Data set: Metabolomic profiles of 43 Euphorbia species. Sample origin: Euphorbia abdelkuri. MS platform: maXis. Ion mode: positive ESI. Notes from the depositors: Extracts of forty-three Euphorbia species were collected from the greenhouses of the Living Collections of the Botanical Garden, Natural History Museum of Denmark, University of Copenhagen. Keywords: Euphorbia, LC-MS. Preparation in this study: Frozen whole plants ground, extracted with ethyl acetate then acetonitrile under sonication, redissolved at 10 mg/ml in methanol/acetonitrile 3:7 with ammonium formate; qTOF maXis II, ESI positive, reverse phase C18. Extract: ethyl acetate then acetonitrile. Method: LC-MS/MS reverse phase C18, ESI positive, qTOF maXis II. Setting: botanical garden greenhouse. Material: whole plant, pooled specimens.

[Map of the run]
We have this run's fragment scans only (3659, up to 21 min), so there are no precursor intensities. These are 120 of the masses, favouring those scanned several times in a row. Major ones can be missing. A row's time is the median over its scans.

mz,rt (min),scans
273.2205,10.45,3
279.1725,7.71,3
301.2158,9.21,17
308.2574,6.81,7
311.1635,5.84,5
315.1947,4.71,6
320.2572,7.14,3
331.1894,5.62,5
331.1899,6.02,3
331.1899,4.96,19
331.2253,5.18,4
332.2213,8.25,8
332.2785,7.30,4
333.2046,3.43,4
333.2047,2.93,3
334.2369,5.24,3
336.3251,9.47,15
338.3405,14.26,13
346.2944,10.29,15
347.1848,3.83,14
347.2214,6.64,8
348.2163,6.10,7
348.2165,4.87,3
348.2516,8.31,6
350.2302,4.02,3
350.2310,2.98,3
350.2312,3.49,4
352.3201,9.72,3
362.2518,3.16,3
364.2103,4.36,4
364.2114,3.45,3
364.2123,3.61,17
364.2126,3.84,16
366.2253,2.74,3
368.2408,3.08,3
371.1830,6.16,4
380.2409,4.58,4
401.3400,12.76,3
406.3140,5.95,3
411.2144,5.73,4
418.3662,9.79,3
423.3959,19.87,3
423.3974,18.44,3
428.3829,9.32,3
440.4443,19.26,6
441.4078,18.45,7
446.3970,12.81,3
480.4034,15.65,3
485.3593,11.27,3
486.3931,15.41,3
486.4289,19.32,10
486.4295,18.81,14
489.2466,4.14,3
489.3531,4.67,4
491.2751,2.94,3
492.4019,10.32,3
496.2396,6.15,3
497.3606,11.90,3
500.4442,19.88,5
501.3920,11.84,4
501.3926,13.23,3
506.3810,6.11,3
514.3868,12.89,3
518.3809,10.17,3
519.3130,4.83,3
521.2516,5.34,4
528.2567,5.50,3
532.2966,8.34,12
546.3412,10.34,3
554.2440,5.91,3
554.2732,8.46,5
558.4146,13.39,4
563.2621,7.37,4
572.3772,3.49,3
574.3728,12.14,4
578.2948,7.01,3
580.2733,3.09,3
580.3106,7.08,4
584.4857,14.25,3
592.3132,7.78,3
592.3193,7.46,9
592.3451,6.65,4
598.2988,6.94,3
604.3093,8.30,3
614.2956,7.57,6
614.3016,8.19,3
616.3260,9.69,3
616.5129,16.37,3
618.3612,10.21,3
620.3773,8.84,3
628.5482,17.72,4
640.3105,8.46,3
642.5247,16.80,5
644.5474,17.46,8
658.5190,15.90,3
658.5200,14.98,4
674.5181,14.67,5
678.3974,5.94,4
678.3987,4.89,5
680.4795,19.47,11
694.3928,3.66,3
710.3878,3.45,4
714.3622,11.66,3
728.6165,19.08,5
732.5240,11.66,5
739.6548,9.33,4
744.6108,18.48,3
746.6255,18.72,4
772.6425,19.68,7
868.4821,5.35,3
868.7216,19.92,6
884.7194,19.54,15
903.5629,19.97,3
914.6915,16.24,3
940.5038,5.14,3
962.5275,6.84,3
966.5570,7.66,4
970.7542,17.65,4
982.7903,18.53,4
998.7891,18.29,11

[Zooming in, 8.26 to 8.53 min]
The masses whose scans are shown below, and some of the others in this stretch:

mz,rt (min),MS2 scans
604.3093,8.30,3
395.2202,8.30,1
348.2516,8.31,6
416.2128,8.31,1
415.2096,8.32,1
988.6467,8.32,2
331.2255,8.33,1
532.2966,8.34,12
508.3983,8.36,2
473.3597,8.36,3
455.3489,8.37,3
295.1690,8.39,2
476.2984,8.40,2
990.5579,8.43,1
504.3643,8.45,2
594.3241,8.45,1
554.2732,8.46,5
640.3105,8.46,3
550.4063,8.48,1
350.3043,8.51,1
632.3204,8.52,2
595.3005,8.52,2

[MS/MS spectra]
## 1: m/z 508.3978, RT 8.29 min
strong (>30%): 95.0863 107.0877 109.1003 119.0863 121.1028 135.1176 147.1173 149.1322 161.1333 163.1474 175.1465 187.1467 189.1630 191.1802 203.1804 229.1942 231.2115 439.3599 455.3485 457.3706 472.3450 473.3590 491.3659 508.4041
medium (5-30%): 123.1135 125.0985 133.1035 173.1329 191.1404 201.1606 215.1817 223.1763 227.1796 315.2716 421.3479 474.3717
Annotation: Losses from the precursor: H2O + NH3 to 473.3590. Small ions: 163.1474 C12H19+, 109.1003 C8H13+.

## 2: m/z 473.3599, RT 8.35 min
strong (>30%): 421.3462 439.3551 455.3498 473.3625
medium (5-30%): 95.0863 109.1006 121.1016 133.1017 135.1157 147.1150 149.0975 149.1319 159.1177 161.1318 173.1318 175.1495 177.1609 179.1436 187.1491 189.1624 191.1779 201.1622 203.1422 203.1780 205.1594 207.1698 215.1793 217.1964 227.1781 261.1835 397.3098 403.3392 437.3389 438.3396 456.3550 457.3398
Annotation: Losses from the precursor: H2O to 455.3498, 2 H2O to 437.3389. Small ions: 173.1318 C13H17+, 161.1318 C12H17+, 135.1157 C10H15+, 109.1006 C8H13+.

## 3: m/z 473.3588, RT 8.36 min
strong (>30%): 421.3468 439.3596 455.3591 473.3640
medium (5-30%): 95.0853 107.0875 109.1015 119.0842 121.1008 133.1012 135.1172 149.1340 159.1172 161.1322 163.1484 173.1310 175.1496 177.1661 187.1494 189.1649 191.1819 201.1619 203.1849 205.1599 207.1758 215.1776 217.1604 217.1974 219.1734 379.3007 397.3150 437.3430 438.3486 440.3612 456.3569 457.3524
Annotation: Small ions: 173.1310 C13H17+, 119.0842 C9H11+, 95.0853 C7H11+.

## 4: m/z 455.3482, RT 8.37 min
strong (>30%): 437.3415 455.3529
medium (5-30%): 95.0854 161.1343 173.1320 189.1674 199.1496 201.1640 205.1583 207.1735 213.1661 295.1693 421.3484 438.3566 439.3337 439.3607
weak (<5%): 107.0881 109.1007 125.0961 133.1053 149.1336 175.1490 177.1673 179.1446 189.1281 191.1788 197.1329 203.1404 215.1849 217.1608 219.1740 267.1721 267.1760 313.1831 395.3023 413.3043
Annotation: Small ions: 173.1320 C13H17+, 109.1007 C8H13+, 95.0854 C7H11+.

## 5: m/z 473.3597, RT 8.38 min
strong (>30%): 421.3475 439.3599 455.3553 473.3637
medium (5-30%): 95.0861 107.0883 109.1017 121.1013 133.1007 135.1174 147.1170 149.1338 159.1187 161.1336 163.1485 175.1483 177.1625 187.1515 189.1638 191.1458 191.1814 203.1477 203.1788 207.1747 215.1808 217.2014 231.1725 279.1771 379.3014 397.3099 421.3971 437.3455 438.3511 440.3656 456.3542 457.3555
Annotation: Small ions: 133.1007 C10H13+.

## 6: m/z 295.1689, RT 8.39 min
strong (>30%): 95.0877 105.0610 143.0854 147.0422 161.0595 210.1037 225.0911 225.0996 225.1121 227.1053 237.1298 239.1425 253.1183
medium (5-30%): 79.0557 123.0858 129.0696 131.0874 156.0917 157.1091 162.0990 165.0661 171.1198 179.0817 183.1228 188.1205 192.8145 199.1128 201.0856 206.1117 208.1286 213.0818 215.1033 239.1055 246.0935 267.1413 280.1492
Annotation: Losses from the precursor: C4H8 to 239.1055, C5H8 to 227.1053. Small ions: 129.0696 C10H9+.

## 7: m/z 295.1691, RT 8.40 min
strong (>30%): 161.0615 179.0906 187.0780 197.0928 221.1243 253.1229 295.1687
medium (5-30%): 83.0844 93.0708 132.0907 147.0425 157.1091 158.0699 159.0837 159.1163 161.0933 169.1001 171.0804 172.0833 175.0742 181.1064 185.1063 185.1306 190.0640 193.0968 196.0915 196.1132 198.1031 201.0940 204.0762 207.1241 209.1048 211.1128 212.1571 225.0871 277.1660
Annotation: Composition C20H23O2+; not identified further. May be an in-source fragment. Much of the strong signal is not assigned to this ion.

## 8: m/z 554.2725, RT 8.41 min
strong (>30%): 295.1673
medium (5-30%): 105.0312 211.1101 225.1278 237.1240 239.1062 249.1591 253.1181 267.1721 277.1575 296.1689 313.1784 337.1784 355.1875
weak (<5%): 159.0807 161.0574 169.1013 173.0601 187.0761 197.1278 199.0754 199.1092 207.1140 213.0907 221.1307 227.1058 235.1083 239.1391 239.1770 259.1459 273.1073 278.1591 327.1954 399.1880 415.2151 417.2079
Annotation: Ion C31H40NO8+, likely [M+NH4]+ of C31H36O8; structure open. Class: Prenol lipids.
Peaks: 211.1101: C15H15O+ | 267.1721: C19H23O+ | 277.1575: C20H21O+ | 295.1673: C20H23O2+ | 313.1784: C20H25O3+ | 337.1784: C22H25O3+ | 355.1875: C22H27O4+

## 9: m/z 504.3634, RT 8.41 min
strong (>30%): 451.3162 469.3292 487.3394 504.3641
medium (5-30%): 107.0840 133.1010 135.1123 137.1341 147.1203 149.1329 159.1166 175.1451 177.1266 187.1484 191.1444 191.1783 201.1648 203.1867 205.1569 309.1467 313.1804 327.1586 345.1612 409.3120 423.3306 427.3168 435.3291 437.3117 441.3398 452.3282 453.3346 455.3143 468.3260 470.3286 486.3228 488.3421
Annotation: Ion C30H50NO5+, likely [M+NH4]+ of C30H46O5; structure open.
Peaks: 107.0840: C8H11+ | 133.1010: C10H13+ | 159.1166: C12H15+ | 177.1266: C12H17O+ | 205.1569: C14H21O+ | 427.3168: C28H43O3+ loss of C2H7NO2 | 451.3162: C30H43O3+ loss of 2 H2O + NH3 | 455.3143: C29H43O4+ | 469.3292: C30H45O4+ loss of H2O + NH3 | 487.3394: C30H47O5+ loss of NH3 | 504.3641: precursor

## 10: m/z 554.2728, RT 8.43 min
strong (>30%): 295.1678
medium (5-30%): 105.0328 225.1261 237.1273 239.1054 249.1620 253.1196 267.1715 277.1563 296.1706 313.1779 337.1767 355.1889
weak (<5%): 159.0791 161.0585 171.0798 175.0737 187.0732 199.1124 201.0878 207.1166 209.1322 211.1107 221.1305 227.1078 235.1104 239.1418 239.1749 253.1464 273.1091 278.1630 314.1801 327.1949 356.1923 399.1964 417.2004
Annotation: Ion C31H40NO8+, likely [M+NH4]+ of C31H36O8; structure open. Class: Prenol lipids.
Peaks: 105.0328: C7H5O+ | 161.0585: C10H9O2+ | 175.0737: C11H11O2+ | 211.1107: C15H15O+ | 225.1261: C16H17O+ | 239.1054: C16H15O2+ | 249.1620: C19H21+ | 253.1196: C17H17O2+ | 267.1715: C19H23O+ | 277.1563: C20H21O+ | 295.1678: C20H23O2+ | 313.1779: C20H25O3+ | 337.1767: C22H25O3+ | 355.1889: C22H27O4+

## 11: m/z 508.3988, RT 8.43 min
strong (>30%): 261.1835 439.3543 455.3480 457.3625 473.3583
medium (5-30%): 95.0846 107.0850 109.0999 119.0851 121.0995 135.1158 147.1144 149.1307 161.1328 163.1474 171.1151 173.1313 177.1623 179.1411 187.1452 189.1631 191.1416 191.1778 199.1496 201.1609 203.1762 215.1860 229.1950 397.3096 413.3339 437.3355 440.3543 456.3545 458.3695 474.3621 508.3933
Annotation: Ion C30H54NO5+, likely [M+NH4]+ of C30H50O5; structure open.

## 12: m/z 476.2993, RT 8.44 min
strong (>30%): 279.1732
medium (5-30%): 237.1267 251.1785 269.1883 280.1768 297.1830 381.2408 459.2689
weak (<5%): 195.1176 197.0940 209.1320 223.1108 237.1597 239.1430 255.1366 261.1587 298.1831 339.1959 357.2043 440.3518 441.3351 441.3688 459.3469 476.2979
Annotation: Ion C27H42NO6+, likely [M+NH4]+ of C27H38O6; structure open. Much of the strong signal is not assigned to this ion.

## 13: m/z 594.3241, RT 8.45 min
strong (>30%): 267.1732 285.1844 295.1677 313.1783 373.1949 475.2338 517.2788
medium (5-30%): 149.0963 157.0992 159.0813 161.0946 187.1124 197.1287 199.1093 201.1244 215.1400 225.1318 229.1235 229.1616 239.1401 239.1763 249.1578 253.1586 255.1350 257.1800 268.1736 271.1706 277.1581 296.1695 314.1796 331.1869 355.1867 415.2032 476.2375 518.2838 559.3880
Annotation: Composition C31H48NO10+; not identified further.

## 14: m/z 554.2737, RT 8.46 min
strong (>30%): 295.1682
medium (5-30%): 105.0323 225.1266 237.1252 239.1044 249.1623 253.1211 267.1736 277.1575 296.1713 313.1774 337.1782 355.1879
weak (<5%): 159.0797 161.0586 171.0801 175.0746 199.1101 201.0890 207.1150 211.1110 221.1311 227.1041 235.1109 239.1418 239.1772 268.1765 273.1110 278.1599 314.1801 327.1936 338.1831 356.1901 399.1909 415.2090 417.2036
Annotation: Ion C31H40NO8+, likely [M+NH4]+ of C31H36O8; structure open.
Peaks: 105.0323: C7H5O+ | 161.0586: C10H9O2+ | 211.1110: C15H15O+ | 225.1266: C16H17O+ | 237.1252: C17H17O+ | 239.1044: C16H15O2+ | 249.1623: C19H21+ | 253.1211: C17H17O2+ | 267.1736: C19H23O+ | 277.1575: C20H21O+ | 295.1682: C20H23O2+ | 313.1774: C20H25O3+ | 327.1936: C21H27O3+ | 337.1782: C22H25O3+ | 355.1879: C22H27O4+ | 417.2036: C27H29O4+

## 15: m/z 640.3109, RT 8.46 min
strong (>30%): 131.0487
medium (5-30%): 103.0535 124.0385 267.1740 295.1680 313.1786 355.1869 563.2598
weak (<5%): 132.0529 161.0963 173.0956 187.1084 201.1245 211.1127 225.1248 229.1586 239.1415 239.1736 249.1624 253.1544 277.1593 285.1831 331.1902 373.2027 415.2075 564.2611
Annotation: Small ions: 124.0385 C6H6NO2+, 103.0535 C8H7+.

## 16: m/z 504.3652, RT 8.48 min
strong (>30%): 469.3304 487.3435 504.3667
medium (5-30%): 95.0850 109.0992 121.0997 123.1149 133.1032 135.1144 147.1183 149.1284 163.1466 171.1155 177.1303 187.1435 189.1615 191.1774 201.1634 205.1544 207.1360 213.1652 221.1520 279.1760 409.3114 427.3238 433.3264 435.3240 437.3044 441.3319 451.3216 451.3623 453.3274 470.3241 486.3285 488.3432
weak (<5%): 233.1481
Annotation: Composition C30H50NO5+; not identified further. This scan alone may not settle the call.

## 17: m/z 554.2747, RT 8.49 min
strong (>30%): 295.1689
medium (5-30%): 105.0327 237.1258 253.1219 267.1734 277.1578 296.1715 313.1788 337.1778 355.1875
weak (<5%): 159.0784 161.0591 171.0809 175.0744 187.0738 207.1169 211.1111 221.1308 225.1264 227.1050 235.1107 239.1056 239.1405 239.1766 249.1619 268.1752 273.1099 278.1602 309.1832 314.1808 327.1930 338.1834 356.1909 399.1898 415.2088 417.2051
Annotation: Ion C31H40NO8+, likely [M+NH4]+ of C31H36O8; structure open.

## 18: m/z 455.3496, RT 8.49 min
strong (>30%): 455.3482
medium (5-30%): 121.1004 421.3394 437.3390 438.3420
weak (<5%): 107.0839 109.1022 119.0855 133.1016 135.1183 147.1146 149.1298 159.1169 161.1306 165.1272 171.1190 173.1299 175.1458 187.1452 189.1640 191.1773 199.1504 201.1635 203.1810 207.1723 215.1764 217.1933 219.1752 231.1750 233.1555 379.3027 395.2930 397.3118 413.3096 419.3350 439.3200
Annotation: Composition C30H47O3+; not identified further. May be an in-source fragment.

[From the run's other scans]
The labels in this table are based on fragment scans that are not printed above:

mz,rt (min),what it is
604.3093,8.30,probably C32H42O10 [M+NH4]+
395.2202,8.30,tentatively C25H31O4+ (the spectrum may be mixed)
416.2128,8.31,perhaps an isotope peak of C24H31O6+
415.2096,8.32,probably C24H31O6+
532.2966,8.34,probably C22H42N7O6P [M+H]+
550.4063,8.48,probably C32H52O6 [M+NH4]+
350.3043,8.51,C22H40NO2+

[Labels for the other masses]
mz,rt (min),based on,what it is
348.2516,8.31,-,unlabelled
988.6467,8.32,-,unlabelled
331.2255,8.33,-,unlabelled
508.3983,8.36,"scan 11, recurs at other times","probably C30H50O5 [M+NH4]+ (perhaps background, or a peak's tail)"
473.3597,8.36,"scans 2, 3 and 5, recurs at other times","unlabelled (perhaps background, or a peak's tail)"
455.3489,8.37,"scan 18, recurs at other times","probably C30H47O3+ (perhaps background, or a peak's tail)"
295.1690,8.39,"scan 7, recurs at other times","probably C20H23O2+ (the spectrum may be mixed) (perhaps background, or a peak's tail)"
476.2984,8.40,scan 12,probably C27H38O6 [M+NH4]+ (the spectrum may be mixed)
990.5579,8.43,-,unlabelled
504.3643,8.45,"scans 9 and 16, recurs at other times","probably C30H46O5 [M+NH4]+ (perhaps background, or a peak's tail)"
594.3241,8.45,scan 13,probably C31H48NO10+
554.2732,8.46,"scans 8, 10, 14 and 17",probably C31H36O8 [M+NH4]+
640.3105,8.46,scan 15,unlabelled
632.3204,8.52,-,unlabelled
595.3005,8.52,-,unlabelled